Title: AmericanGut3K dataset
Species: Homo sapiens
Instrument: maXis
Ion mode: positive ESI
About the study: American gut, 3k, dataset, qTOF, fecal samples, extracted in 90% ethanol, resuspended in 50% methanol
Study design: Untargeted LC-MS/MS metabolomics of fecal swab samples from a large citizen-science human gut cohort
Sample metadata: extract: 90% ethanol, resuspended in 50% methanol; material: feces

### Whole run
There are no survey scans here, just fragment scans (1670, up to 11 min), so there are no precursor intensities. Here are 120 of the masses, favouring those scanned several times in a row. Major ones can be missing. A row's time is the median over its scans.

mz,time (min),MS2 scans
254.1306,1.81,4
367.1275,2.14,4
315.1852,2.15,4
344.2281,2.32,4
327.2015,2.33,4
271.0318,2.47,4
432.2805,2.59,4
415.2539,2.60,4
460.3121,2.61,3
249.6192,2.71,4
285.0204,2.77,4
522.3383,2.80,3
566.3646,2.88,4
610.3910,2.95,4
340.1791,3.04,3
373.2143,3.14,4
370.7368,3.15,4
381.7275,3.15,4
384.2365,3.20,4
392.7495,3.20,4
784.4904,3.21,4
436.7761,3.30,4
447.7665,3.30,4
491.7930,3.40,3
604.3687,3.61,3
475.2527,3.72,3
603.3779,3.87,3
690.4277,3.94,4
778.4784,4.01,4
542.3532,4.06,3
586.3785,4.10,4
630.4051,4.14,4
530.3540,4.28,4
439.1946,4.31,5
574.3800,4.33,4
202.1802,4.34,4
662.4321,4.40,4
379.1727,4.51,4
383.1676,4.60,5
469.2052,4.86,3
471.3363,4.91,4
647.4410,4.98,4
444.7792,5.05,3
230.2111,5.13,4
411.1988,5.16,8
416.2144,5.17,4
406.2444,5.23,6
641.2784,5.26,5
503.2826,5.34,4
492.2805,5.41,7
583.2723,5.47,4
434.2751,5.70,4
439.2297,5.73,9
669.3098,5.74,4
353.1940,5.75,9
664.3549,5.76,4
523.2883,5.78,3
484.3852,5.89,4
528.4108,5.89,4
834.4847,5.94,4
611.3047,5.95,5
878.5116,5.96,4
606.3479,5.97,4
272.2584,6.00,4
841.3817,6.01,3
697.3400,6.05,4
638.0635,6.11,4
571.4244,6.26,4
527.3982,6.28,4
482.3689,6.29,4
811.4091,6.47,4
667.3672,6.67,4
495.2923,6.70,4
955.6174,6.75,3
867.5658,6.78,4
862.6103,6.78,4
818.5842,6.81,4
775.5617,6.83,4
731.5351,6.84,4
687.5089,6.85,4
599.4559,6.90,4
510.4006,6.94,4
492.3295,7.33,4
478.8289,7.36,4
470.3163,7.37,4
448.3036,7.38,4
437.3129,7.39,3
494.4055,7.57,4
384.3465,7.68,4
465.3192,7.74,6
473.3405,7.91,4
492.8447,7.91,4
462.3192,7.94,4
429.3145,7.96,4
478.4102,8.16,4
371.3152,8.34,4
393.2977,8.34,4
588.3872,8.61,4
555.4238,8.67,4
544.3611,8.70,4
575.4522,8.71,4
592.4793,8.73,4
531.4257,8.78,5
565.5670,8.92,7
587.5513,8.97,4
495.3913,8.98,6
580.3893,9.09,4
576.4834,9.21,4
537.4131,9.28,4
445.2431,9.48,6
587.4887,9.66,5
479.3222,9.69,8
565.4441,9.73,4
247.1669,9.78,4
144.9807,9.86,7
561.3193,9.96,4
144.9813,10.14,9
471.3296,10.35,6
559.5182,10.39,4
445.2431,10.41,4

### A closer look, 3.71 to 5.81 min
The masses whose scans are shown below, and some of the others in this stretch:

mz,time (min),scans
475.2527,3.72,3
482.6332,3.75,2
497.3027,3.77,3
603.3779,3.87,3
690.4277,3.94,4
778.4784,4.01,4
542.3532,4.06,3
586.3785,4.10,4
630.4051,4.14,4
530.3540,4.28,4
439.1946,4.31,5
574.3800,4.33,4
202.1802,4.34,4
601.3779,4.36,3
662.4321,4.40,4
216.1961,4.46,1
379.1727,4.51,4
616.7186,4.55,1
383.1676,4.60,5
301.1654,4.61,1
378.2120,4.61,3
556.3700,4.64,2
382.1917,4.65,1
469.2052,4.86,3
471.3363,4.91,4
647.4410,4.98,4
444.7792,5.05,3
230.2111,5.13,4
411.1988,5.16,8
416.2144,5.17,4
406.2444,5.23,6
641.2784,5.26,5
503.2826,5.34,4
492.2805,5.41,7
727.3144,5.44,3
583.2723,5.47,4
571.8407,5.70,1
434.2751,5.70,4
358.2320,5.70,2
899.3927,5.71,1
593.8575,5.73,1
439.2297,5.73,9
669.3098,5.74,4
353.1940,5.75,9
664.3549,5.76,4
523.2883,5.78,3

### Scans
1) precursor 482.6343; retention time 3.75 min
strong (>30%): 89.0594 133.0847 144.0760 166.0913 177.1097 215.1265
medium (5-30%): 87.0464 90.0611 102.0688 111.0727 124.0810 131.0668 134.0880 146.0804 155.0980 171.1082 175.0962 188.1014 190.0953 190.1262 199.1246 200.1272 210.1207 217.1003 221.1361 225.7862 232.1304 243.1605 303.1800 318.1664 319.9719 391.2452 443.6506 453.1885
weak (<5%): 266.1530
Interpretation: Small ions: 146.0804 C6H12NO3+, 144.0760 C5H10N3O2+, 89.0594 C4H9O2+. Often a marker: 89.0594 (polyethylene glycol unit); isomers are possible.

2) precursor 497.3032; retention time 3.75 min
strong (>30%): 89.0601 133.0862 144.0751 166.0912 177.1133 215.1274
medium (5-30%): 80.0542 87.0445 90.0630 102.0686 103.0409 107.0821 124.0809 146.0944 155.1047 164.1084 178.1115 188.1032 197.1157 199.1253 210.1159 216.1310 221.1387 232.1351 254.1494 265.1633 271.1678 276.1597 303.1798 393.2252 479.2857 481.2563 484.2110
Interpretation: Small ions: 89.0601 C4H9O2+, 87.0445 C4H7O2+. Often a marker: 89.0601 (polyethylene glycol unit); isomers are possible.

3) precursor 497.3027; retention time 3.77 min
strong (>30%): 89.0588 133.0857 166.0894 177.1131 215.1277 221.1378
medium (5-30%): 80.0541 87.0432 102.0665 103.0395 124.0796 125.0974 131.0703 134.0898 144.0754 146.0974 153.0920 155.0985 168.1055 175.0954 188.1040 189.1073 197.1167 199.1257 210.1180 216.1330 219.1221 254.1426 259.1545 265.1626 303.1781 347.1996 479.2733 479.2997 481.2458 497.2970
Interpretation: Small ions: 144.0754 C5H10N3O2+, 131.0703 C6H11O3+, 103.0395 C4H7O3+, 89.0588 C4H9O2+, 87.0432 C4H7O2+. Often a marker: 89.0588 (polyethylene glycol unit); isomers are possible.

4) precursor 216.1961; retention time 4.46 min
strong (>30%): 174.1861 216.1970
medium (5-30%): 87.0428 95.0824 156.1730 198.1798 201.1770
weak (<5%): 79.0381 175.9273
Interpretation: Mass differences fit C2H2O to 174.1861.

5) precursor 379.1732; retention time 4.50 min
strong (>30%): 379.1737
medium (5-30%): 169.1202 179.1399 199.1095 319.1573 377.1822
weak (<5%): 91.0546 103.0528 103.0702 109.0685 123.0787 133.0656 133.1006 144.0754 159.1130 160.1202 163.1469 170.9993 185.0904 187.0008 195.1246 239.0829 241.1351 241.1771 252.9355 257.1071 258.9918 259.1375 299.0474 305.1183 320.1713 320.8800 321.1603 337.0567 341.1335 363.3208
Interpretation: Best ion formula, uncertain: C18H28NaO7+. A better scan would help confirm this.

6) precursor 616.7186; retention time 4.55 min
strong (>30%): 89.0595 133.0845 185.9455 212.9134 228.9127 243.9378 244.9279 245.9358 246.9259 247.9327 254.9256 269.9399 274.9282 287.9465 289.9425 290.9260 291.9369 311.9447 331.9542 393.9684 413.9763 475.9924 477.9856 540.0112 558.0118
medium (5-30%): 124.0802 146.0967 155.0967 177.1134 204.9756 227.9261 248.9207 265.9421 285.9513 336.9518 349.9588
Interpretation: Reads as inorganic or metal-containing ion. A better scan would help confirm this. (p = 0.78)

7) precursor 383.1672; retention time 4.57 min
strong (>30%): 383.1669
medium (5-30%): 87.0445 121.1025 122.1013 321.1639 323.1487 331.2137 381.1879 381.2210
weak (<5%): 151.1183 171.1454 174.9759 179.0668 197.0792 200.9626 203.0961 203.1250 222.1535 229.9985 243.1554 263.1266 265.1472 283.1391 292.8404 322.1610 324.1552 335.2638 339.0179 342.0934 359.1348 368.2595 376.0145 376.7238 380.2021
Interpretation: Best ion formula, uncertain: C17H28NaO8+. A better scan would help confirm this.

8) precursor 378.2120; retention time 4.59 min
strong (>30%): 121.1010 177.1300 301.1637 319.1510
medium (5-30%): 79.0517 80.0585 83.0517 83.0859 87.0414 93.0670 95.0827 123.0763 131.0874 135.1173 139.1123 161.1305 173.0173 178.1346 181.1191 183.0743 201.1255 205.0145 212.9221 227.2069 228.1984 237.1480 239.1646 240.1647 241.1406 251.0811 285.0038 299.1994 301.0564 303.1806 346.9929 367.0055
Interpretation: Best ion formula, uncertain: C17H32NO8+.

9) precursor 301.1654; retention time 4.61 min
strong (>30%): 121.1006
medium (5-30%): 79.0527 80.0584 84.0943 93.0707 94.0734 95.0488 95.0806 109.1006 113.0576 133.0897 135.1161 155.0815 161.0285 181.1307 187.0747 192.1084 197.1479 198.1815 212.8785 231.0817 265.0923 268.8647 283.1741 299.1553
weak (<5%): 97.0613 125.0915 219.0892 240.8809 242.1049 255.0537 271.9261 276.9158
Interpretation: Ion C15H25O6+, likely [M+H]+ of C15H24O6; structure open. A better scan would help confirm this. (p = 0.72).
Peak assignments:
93.0707 C7H9+
95.0488 C6H7O+
109.1006 C8H13+
121.1006 C9H13+
135.1161 C10H15+
187.0747 C12H11O2+

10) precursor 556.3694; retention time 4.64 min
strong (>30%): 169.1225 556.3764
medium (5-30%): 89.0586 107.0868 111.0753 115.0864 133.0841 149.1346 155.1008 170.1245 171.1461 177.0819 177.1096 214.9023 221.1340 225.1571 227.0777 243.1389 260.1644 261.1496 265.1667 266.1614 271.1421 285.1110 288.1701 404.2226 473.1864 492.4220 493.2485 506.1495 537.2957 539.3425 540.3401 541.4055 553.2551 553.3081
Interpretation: Candidate ion formulas, none certain: C27H50N5O7+, score 0.11. Mass differences fit NH3 to 539.3425. Small ions: 169.1225 C10H17O2+, 115.0864 C5H11N2O+, 89.0586 C4H9O2+. Often a marker: 89.0586 (polyethylene glycol unit); isomers are possible.

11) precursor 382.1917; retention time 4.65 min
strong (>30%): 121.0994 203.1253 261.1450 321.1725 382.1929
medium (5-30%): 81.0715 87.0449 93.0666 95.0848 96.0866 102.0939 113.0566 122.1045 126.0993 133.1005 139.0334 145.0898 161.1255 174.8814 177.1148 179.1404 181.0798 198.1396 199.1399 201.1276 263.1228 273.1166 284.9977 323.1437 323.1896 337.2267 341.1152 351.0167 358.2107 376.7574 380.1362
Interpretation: Best ion formula, uncertain: C22H25FN3O2+. A better scan would help confirm this.

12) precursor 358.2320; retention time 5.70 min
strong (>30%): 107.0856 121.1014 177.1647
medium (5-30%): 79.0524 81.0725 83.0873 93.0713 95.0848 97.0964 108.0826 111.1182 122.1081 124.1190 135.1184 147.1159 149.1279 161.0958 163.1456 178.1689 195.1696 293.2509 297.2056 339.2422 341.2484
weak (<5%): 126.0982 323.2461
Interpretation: Small ions: 149.1279 C6H17N2O2+, 147.1159 C11H15+, 121.1014 C9H13+, 107.0856 C8H11+, 95.0848 C7H11+.

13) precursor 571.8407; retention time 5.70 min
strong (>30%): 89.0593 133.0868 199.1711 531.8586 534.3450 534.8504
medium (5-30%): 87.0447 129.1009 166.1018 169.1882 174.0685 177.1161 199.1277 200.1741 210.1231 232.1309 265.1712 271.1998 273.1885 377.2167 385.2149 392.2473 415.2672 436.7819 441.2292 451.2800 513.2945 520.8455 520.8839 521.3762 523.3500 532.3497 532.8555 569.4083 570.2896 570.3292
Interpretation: Small ions: 89.0593 C4H9O2+, 87.0447 C4H7O2+. Often a marker: 89.0593 (polyethylene glycol unit); isomers are possible.

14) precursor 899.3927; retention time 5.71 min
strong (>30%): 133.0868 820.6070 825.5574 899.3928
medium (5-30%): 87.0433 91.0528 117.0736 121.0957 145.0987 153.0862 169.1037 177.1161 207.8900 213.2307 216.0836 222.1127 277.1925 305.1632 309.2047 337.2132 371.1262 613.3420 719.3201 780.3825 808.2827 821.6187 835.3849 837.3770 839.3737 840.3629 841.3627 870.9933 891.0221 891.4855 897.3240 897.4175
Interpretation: Best ion formula, uncertain: C41H64NaO20+. A better scan would help confirm this.

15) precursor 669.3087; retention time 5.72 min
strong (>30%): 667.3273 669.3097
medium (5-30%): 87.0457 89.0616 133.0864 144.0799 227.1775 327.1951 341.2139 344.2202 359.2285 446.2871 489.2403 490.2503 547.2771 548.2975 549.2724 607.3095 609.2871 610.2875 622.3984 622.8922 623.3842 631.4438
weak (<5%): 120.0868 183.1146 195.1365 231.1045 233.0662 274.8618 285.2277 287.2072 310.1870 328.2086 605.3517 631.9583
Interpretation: Best ion formula, uncertain: C31H50NaO14+. A better scan would help confirm this.

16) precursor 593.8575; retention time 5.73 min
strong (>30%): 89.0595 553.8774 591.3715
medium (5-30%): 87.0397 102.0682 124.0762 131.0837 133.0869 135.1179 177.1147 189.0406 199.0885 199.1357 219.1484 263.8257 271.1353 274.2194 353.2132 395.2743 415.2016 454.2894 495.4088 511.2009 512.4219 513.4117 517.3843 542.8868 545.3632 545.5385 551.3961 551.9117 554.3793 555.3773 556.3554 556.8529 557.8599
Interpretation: Small ions: 124.0762 C7H10NO+, 89.0595 C4H9O2+. Often a marker: 89.0595 (polyethylene glycol unit); isomers are possible.

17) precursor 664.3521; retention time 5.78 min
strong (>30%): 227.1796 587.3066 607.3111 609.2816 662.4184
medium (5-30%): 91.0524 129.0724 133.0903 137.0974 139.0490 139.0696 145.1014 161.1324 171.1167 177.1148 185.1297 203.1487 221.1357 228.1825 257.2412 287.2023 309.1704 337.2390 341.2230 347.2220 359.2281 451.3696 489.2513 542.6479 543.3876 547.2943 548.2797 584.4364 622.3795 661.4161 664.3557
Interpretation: Best ion formula, uncertain: C39H46N5O5+. A better scan would help confirm this. (p = 0.70).
Peak assignments:
139.0490 C6H7N2O2+
145.1014 C11H13+
161.1324 C12H17+
171.1167 C13H15+
203.1487 C8H19N4O2+
227.1796 C17H23+
337.2390 C21H29N4+
341.2230 C21H29N2O2+
359.2281 C16H31N4O5+
547.2943 C36H39N2O3+
587.3066 C33H41N5O5+•
607.3111 C36H41N5O4+•
664.3557 C39H46N5O5+ (precursor)

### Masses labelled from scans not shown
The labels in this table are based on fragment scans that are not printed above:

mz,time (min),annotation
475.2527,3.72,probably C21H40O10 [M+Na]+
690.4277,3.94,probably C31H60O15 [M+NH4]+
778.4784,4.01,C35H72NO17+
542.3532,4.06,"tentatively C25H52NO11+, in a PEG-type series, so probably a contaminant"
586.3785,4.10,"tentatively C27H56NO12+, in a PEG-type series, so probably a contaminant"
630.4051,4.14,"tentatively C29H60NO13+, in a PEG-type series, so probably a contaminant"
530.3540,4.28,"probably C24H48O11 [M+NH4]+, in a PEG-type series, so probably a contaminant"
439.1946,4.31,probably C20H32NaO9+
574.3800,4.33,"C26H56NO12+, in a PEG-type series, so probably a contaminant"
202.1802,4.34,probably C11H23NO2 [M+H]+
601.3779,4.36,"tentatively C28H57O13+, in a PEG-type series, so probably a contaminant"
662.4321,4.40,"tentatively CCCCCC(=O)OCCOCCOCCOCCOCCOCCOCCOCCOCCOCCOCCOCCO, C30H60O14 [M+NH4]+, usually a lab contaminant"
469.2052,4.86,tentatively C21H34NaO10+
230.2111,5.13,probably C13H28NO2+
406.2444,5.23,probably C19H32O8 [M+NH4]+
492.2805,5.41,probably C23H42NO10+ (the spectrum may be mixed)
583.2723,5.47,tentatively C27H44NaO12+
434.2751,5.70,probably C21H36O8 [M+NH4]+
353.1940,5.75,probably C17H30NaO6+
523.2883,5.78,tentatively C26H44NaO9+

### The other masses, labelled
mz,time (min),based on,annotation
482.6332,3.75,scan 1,no label
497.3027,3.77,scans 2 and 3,no label
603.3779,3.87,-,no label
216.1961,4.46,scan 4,no label
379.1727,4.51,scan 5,tentatively C18H28NaO7+
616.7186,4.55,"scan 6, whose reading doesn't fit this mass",no label
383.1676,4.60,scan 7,tentatively C17H28NaO8+
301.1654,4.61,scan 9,probably C15H24O6 [M+H]+
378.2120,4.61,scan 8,tentatively C17H32NO8+
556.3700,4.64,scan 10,no label
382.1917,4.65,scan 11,tentatively C22H25FN3O2+
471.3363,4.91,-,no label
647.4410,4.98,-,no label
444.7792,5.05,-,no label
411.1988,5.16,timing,probably [M+Na]+ of the molecule that gives 406.2444 (C19H32O8)
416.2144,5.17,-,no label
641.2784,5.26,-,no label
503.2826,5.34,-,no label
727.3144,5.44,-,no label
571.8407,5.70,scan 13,no label
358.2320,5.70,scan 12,no label
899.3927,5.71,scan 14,tentatively C41H64NaO20+
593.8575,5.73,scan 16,no label
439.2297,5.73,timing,probably [M+Na]+ of the molecule that gives 434.2751 (C21H36O8)
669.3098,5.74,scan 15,tentatively C31H50NaO14+
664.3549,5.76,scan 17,tentatively C39H46N5O5+

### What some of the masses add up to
- At 5.23 min, 2 masses probably come from one molecule, C19H32O8: 406.2444 [M+NH4]+ and 411.1988 [M+Na]+.
- At 5.70 min, 2 masses probably come from one molecule, C21H36O8: 434.2751 [M+NH4]+ and 439.2297 [M+Na]+.